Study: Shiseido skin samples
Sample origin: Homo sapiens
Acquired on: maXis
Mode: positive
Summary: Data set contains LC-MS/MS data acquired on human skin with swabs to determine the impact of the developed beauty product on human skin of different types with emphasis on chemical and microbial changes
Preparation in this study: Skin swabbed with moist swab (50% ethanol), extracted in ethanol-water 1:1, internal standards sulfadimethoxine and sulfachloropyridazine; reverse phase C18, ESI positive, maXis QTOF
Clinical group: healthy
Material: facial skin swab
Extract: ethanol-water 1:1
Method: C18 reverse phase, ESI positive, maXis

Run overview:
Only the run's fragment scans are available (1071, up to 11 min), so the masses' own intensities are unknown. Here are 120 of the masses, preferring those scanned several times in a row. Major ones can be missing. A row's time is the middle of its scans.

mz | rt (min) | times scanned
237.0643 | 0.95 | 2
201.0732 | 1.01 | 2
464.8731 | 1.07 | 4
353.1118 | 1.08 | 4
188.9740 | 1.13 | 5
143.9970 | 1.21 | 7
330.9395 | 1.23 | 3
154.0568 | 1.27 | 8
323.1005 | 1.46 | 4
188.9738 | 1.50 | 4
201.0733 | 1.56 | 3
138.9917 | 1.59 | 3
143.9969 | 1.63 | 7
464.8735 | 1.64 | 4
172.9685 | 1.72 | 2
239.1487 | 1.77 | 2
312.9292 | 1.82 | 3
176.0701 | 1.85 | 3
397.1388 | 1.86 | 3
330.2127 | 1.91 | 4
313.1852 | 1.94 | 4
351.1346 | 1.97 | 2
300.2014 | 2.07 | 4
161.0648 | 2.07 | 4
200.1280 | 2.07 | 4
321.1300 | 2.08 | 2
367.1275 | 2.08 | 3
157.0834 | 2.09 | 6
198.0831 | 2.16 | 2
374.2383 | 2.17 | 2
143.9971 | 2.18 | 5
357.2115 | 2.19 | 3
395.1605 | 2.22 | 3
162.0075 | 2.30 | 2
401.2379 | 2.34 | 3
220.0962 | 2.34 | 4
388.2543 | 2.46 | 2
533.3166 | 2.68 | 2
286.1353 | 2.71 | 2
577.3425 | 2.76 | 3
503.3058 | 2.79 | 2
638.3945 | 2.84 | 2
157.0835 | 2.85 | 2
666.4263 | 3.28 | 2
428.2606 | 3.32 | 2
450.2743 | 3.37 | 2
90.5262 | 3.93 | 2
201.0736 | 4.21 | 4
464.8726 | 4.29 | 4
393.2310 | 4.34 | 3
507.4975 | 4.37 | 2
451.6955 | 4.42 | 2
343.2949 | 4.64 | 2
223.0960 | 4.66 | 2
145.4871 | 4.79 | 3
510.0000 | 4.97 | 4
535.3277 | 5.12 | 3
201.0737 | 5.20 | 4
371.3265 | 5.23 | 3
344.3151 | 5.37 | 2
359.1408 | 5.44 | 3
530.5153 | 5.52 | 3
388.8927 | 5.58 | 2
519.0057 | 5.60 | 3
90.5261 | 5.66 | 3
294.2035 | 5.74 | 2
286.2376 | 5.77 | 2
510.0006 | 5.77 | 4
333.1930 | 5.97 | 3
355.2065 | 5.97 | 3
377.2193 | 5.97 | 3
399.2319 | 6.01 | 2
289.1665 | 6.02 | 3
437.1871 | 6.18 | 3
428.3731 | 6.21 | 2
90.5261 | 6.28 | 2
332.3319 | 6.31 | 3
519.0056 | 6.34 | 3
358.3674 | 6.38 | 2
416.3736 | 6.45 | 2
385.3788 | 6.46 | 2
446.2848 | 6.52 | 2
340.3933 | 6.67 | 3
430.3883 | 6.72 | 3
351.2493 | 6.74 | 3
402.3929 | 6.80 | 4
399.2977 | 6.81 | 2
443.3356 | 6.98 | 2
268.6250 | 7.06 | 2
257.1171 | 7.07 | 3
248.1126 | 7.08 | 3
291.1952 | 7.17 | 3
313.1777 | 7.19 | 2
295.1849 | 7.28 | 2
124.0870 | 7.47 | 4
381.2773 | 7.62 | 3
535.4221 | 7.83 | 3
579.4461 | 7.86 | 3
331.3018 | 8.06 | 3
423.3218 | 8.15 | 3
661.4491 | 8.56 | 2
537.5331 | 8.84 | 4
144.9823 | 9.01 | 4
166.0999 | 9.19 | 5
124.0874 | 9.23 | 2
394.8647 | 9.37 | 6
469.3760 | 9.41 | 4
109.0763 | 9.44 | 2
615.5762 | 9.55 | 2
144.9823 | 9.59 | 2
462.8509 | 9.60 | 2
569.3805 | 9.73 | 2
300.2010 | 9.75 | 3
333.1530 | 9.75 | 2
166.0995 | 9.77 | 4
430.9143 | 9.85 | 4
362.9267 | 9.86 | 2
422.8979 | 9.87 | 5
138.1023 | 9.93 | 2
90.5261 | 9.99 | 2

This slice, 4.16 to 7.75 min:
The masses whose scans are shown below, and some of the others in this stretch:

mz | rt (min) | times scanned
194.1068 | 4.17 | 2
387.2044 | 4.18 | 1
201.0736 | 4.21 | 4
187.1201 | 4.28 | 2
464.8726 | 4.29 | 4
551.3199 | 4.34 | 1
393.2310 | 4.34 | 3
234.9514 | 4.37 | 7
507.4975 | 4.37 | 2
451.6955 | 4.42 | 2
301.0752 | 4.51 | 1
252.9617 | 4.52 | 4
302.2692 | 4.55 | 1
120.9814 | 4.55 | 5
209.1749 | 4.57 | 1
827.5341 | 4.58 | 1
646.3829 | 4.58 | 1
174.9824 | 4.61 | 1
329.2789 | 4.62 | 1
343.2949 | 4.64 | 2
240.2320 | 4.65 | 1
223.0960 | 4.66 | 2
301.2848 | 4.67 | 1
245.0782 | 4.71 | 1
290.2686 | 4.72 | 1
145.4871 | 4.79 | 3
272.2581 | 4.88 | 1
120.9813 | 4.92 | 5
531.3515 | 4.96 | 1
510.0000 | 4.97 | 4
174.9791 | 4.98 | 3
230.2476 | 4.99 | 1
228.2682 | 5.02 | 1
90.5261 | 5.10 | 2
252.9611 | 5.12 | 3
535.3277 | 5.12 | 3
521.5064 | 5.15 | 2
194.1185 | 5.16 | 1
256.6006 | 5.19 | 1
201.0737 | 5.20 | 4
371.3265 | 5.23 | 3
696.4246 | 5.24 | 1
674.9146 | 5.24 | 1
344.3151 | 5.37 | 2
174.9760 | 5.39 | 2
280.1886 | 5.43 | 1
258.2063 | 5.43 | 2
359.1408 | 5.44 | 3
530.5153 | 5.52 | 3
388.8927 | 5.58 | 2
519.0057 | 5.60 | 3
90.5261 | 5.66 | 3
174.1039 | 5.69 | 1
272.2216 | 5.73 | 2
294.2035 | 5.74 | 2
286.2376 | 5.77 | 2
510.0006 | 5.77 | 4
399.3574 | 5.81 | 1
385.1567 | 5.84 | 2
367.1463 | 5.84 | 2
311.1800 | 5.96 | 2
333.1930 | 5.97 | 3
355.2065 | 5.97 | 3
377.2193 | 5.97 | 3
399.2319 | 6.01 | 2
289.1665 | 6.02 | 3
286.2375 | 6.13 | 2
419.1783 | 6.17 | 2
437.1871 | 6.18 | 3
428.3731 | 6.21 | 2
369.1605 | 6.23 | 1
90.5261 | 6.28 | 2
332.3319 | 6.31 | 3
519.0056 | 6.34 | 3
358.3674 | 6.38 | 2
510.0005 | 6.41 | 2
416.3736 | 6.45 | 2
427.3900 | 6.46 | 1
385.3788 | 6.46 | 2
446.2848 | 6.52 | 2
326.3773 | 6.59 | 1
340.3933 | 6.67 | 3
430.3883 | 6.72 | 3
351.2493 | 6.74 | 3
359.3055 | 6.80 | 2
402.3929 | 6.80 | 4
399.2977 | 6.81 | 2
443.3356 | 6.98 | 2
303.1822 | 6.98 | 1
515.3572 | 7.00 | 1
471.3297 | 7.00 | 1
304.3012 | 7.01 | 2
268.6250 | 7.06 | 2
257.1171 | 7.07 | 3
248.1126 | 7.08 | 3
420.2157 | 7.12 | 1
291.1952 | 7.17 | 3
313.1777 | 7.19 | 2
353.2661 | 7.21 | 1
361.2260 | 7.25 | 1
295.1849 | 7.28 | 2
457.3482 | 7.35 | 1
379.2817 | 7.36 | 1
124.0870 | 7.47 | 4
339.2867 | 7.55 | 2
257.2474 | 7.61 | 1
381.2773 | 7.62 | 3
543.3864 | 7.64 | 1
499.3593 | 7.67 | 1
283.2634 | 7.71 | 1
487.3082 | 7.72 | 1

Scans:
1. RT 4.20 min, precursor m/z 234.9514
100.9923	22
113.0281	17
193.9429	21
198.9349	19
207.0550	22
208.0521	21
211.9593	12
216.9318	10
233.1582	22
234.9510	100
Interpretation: Likely inorganic or metal-containing ion. This scan alone may not settle the call. Confidence 0.78.

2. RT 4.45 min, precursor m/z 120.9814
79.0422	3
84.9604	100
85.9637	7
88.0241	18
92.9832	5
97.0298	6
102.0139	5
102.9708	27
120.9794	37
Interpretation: Likely inorganic or metal-containing ion. This scan alone may not settle the call. Confidence 0.78.

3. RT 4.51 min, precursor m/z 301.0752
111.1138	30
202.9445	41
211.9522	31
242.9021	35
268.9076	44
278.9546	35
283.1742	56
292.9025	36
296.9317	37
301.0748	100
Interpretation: Tentative composition C18H15NaOP+. This ion alone may not settle the call. Much of the strong signal is not assigned to this ion.

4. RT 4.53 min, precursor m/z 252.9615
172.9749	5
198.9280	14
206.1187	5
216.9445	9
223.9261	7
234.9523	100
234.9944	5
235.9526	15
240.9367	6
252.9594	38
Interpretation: Likely inorganic or metal-containing ion. Confidence 0.80.

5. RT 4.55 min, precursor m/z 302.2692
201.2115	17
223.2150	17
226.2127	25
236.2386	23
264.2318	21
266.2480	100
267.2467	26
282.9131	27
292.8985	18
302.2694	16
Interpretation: Tentative composition C17H36NO3+. Much of the strong signal is not assigned to this ion.

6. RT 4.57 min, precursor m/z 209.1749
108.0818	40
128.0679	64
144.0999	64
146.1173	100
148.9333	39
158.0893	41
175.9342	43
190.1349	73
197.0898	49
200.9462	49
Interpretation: Fragments with one fitting formula: 108.0818 C7H10N+.

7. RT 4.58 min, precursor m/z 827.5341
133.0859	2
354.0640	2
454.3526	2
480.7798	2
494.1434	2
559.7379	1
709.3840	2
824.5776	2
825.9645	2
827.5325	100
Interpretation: Tentative composition C40H76N4NaO12+. This ion alone may not settle the call.

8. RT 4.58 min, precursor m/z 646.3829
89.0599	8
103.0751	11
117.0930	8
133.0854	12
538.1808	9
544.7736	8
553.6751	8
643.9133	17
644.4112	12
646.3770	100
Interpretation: Fragments with one fitting formula: 117.0930 C6H13O2+, 89.0599 C4H9O2+.

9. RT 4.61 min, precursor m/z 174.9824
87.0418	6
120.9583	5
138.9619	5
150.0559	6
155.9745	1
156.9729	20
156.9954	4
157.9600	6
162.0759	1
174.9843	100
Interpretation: Likely inorganic or metal-containing ion. Confidence 0.80.

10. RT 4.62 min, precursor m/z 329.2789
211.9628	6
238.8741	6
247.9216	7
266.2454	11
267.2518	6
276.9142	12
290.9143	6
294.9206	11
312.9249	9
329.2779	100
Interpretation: Tentative composition C18H37N2O3+. This scan alone may not settle the call.

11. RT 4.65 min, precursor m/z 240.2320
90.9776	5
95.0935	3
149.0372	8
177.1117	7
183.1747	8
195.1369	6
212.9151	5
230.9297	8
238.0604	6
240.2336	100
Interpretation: Tentative composition C15H30NO+. May be an in-source fragment.

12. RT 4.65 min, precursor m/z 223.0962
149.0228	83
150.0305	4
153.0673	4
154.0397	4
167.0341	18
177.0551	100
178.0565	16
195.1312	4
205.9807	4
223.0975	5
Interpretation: Diethyl phthalate, CCOC(=O)c1ccccc1C(=O)OCC; C12H14O4, [M+H]+. No standard was run. Confidence 0.93.
Peaks: 223.0975 = precursor; 177.0551 = C10H9O3+ (C2H6O lost); 167.0341 = C8H7O4+ (C4H8 lost); 149.0228 = C8H5O3+ (C4H10O lost)
Possible structures for C12H14O4 [M+H]+ (probability): Diethyl phthalate, CCOC(=O)c1ccccc1C(=O)OCC, p=0.93; something else, p=0.07

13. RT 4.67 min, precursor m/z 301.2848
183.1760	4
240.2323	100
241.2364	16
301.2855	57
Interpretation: Likely lauramidopropyl dimethylamine oxide, CCCCCCCCCCCC(=O)NCCC[N+](C)(C)[O-] or a close isomer (C17H36N2O2, [M+H]+). Confidence 0.76. Class: Fatty Acyls.
Peaks: 301.2855 = precursor; 240.2323 = C15H30NO+ (C2H7NO lost)

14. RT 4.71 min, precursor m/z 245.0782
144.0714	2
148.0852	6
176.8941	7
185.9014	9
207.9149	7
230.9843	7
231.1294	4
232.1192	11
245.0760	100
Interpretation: Comes out with scan 12, and the two masses fit one molecule, C12H14O4, as [M+H]+ there and [M+Na]+ here. The ion is then C12H14NaO4+.

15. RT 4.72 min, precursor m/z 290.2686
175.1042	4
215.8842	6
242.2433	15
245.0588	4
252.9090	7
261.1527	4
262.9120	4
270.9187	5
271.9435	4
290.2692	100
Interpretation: Composition C16H36NO3+; not identified further. This scan alone may not settle the call.

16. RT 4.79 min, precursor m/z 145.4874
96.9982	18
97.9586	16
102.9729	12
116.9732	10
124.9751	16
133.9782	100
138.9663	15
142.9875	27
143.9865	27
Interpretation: Likely inorganic or metal-containing ion. Confidence 0.80.

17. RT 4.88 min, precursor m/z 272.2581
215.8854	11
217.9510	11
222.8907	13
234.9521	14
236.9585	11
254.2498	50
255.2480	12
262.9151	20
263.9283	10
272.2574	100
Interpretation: Tentative composition C16H34NO2+.

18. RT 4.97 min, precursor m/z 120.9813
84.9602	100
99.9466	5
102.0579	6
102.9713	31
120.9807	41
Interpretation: Likely inorganic or metal-containing ion. This scan alone may not settle the call. Confidence 0.76.

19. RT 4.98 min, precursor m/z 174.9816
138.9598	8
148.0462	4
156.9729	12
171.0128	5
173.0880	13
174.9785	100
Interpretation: Likely inorganic or metal-containing ion. This scan alone may not settle the call. Confidence 0.78.

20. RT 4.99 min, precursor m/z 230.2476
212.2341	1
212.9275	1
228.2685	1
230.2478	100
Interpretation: Tentative composition C14H32NO+.

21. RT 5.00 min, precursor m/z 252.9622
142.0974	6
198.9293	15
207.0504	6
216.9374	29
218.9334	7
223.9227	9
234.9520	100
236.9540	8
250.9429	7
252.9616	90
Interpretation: Likely inorganic or metal-containing ion. Confidence 0.80.

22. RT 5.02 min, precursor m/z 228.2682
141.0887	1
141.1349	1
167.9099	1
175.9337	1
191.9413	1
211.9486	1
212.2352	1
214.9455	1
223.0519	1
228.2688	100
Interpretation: Tentative composition C15H34N+.

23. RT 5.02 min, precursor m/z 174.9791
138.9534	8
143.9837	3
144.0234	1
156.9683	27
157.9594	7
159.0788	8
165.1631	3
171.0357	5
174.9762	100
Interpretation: Likely inorganic or metal-containing ion. This scan alone may not settle the call. Confidence 0.74.

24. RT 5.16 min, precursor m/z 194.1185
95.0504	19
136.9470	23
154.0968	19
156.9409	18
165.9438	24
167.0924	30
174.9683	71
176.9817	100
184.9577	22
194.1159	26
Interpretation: Tentative composition C11H16NO2+. This scan alone may not settle the call. Much of the strong signal is not assigned to this ion.

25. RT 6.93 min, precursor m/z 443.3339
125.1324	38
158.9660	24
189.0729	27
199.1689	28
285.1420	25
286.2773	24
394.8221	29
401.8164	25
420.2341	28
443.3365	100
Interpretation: Composition C23H48NaO6+; not identified further. This ion alone may not settle the call. Much of the strong signal is not assigned to this ion.

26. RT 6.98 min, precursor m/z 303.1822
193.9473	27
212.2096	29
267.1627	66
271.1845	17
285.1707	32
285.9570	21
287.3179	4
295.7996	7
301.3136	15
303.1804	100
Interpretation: Losses from the precursor: H2O to 285.1707, 2 H2O to 267.1627.

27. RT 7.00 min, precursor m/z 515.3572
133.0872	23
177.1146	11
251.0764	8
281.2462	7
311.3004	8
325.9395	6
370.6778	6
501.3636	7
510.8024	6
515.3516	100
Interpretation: Composition C26H52NaO8+; not identified further. This ion alone may not settle the call.

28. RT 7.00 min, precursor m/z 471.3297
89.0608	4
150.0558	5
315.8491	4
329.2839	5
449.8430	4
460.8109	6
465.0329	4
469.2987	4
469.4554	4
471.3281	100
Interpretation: Composition C24H48NaO7+; not identified further. This ion alone may not settle the call.

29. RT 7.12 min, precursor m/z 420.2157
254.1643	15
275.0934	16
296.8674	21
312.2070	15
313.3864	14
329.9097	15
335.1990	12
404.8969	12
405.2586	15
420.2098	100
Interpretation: Composition C24H31NNaO4+; not identified further. This ion alone may not settle the call.

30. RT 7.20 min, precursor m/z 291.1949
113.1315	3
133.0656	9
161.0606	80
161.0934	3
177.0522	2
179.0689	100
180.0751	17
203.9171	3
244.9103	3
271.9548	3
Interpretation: Likely Octinoxate, CCCCC(CC)COC(=O)C=Cc1ccc(OC)cc1 (C18H26O3, [M+H]+). Confidence 0.72. Class: Cinnamic acids and derivatives. This scan alone may not settle the call.
Peaks: 179.0689 = C10H11O3+ (*OC(=O)C=Cc1ccc(OC)cc1); 161.0606 = C10H9O2+ (*C(=O)C=Cc1ccc(OC)cc1); 133.0656 = C9H9O+ (*C=Cc1ccc(OC)cc1)
Possible structures for C18H26O3 [M+H]+ (probability): Octinoxate, CCCCC(CC)COC(=O)C=Cc1ccc(OC)cc1, p=0.72; octyl 3-(4-methoxyphenyl)prop-2-enoate, CCCCCCCCOC(=O)C=Cc1ccc(OC)cc1, p=0.06; octan-2-yl (E)-3-(4-methoxyphenyl)prop-2-enoate, CCCCCCC(C)OC(=O)C=Cc1ccc(OC)cc1, p=0.03; something else, p=0.19

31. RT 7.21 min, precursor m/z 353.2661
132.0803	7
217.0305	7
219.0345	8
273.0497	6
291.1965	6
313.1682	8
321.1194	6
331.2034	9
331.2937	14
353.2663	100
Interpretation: Tentative composition C19H38NaO4+. This ion alone may not settle the call.

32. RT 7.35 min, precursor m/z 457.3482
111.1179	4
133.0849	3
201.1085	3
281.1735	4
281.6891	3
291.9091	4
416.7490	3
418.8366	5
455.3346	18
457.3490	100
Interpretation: Tentative composition C26H49O6+. This scan alone may not settle the call.

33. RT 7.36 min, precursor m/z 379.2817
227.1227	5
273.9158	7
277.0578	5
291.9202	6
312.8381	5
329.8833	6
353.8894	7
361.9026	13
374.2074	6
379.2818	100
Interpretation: Composition C21H40NaO4+; not identified further. This ion alone may not settle the call.

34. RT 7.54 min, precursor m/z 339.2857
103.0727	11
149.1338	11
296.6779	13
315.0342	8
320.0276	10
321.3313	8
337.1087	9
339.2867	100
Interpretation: Tentative composition C19H40NaO3+. This ion alone may not settle the call.

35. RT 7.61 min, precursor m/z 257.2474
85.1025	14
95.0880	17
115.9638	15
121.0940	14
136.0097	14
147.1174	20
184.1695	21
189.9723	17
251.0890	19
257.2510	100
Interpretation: Tentative composition C16H33O2+. This scan alone may not settle the call. Much of the strong signal is not assigned to this ion.

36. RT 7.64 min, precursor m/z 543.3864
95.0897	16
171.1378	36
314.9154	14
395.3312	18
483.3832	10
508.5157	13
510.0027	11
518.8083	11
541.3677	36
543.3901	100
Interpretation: Composition C28H56NaO8+; not identified further. This ion alone may not settle the call.

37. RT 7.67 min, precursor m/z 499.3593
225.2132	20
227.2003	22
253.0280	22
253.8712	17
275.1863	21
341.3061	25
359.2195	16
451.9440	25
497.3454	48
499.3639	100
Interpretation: Composition C26H52NaO7+; not identified further. This ion alone may not settle the call.

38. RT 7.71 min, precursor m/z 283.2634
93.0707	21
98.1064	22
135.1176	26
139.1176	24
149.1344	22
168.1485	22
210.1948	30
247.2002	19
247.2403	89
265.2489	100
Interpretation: C18H35O2+; most likely C18H34O2 as [M+H]+. No structure assigned.

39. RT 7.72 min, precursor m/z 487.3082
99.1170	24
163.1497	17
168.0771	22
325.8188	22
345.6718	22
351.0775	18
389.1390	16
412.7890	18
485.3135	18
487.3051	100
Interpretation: Fragments with one fitting formula: 163.1497 C12H19+, 99.1170 C7H15+.

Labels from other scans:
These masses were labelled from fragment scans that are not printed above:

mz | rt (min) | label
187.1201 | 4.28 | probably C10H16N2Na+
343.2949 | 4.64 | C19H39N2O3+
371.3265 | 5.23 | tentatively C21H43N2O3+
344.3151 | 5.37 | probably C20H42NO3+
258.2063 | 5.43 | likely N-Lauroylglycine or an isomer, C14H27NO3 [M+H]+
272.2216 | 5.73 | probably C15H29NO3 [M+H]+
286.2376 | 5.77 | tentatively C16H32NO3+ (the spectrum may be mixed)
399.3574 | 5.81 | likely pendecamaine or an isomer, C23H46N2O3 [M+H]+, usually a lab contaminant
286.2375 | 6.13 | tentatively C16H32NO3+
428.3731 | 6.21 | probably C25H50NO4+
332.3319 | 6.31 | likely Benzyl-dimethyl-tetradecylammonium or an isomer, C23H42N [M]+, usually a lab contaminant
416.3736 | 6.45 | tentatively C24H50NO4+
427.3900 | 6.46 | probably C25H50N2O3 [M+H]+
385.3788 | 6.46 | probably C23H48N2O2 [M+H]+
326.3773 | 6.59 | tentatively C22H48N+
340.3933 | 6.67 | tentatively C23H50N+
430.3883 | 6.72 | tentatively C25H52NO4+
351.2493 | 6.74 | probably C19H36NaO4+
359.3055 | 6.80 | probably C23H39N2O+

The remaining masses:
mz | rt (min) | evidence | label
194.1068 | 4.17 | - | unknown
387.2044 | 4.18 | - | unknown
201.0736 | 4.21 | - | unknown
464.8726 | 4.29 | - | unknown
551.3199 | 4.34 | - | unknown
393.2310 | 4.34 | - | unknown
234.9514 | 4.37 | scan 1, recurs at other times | probably an inorganic or metal-containing ion (perhaps background, or a peak's tail)
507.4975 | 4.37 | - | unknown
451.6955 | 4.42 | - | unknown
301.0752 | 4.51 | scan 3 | tentatively C18H15NaOP+ (the spectrum may be mixed)
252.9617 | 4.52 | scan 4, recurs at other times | probably an inorganic or metal-containing ion (perhaps background, or a peak's tail)
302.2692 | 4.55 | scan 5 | tentatively C17H36NO3+ (the spectrum may be mixed)
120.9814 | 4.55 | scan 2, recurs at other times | probably an inorganic or metal-containing ion (perhaps background, or a peak's tail)
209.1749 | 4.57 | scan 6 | unknown
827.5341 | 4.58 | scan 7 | tentatively C40H76N4NaO12+
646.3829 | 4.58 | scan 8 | unknown
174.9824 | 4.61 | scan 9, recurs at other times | probably an inorganic or metal-containing ion (perhaps background, or a peak's tail)
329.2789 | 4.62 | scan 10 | tentatively C18H37N2O3+
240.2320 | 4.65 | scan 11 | tentatively C15H30NO+
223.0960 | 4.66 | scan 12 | Diethyl phthalate, C12H14O4 [M+H]+, usually a lab contaminant
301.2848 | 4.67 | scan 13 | likely lauramidopropyl dimethylamine oxide or an isomer, C17H36N2O2 [M+H]+, usually a lab contaminant
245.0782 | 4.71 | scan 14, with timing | probably [M+Na]+ of the molecule that gives 223.0960 (Diethyl phthalate), usually a lab contaminant
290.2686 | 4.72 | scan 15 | probably C16H36NO3+
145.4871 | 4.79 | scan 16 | probably an inorganic or metal-containing ion
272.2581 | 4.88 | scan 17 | tentatively C16H34NO2+
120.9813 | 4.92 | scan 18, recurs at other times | probably an inorganic or metal-containing ion (perhaps background, or a peak's tail)
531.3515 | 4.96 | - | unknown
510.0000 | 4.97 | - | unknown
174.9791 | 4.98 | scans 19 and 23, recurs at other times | probably an inorganic or metal-containing ion (perhaps background, or a peak's tail)
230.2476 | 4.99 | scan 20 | tentatively C14H32NO+
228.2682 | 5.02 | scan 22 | tentatively C15H34N+
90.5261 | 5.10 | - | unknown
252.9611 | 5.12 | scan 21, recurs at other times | probably an inorganic or metal-containing ion (perhaps background, or a peak's tail)
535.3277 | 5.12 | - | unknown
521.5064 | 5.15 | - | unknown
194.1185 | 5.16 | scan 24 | tentatively C11H16NO2+ (the spectrum may be mixed)
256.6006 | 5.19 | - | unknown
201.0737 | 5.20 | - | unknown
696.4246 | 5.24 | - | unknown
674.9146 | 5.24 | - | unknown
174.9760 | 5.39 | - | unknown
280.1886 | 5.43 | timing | probably [M+Na]+ of the molecule that gives 258.2063 (likely N-Lauroylglycine or an isomer)
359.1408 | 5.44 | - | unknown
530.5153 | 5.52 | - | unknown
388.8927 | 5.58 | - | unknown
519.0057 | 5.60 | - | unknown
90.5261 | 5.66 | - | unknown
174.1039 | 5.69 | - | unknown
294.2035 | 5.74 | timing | probably [M+Na]+ of the molecule that gives 272.2216 (C15H29NO3)
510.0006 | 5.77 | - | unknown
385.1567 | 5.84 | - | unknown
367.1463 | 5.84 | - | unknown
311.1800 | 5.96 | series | probably a PEG-type polymer or detergent, in a series 44.026 Da apart in neutral mass
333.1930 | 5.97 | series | probably a PEG-type polymer or detergent, in a series 44.026 Da apart in neutral mass
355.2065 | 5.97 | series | probably a PEG-type polymer or detergent, in a series 44.026 Da apart in neutral mass
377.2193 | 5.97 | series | probably a PEG-type polymer or detergent, in a series 44.026 Da apart in neutral mass
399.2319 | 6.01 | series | probably a PEG-type polymer or detergent, in a series 44.026 Da apart in neutral mass
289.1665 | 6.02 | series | probably a PEG-type polymer or detergent, in a series 44.026 Da apart in neutral mass
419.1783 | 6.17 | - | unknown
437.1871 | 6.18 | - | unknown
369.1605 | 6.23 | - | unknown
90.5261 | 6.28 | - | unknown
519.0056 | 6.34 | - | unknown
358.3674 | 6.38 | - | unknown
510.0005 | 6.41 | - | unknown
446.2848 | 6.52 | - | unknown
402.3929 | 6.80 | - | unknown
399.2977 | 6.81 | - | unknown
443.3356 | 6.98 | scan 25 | probably C23H48NaO6+ (the spectrum may be mixed)
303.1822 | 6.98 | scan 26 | unknown
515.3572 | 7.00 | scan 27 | probably C26H52NaO8+
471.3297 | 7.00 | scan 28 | probably C24H48NaO7+
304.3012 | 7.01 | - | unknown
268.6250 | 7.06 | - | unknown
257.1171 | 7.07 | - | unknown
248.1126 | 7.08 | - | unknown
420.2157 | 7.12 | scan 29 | probably C24H31NNaO4+
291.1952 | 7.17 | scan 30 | likely Octinoxate, C18H26O3 [M+H]+, usually a lab contaminant
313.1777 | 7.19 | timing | probably [M+Na]+ of the molecule that gives 291.1952 (likely Octinoxate), usually a lab contaminant
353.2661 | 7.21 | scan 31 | tentatively C19H38NaO4+
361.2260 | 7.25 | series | probably a PEG-type polymer or detergent, in a series 44.026 Da apart in neutral mass
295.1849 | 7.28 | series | probably a PEG-type polymer or detergent, in a series 44.026 Da apart in neutral mass
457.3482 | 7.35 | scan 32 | tentatively C26H49O6+
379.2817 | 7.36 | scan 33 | probably C21H40NaO4+
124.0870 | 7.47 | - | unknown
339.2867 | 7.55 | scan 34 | tentatively C19H40NaO3+
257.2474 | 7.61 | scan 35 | tentatively C16H33O2+ (the spectrum may be mixed)
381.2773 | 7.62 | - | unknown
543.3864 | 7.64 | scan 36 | probably C28H56NaO8+
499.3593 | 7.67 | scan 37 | probably C26H52NaO7+
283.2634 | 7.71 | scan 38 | probably C18H34O2 [M+H]+
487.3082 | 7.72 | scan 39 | unknown

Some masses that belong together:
- At 4.66 min, 2 masses probably come from one molecule, Diethyl phthalate (C12H14O4), usually a lab contaminant: 223.0960 [M+H]+ and 245.0782 [M+Na]+.
- At 5.43 min, 2 masses probably come from one molecule, likely N-Lauroylglycine or an isomer (C14H27NO3): 258.2063 [M+H]+ and 280.1886 [M+Na]+.
- At 5.73 min, 2 masses probably come from one molecule, C15H29NO3: 272.2216 [M+H]+ and 294.2035 [M+Na]+.
- At 7.17 min, 2 masses probably come from one molecule, likely Octinoxate (C18H26O3), usually a lab contaminant: 291.1952 [M+H]+ and 313.1777 [M+Na]+.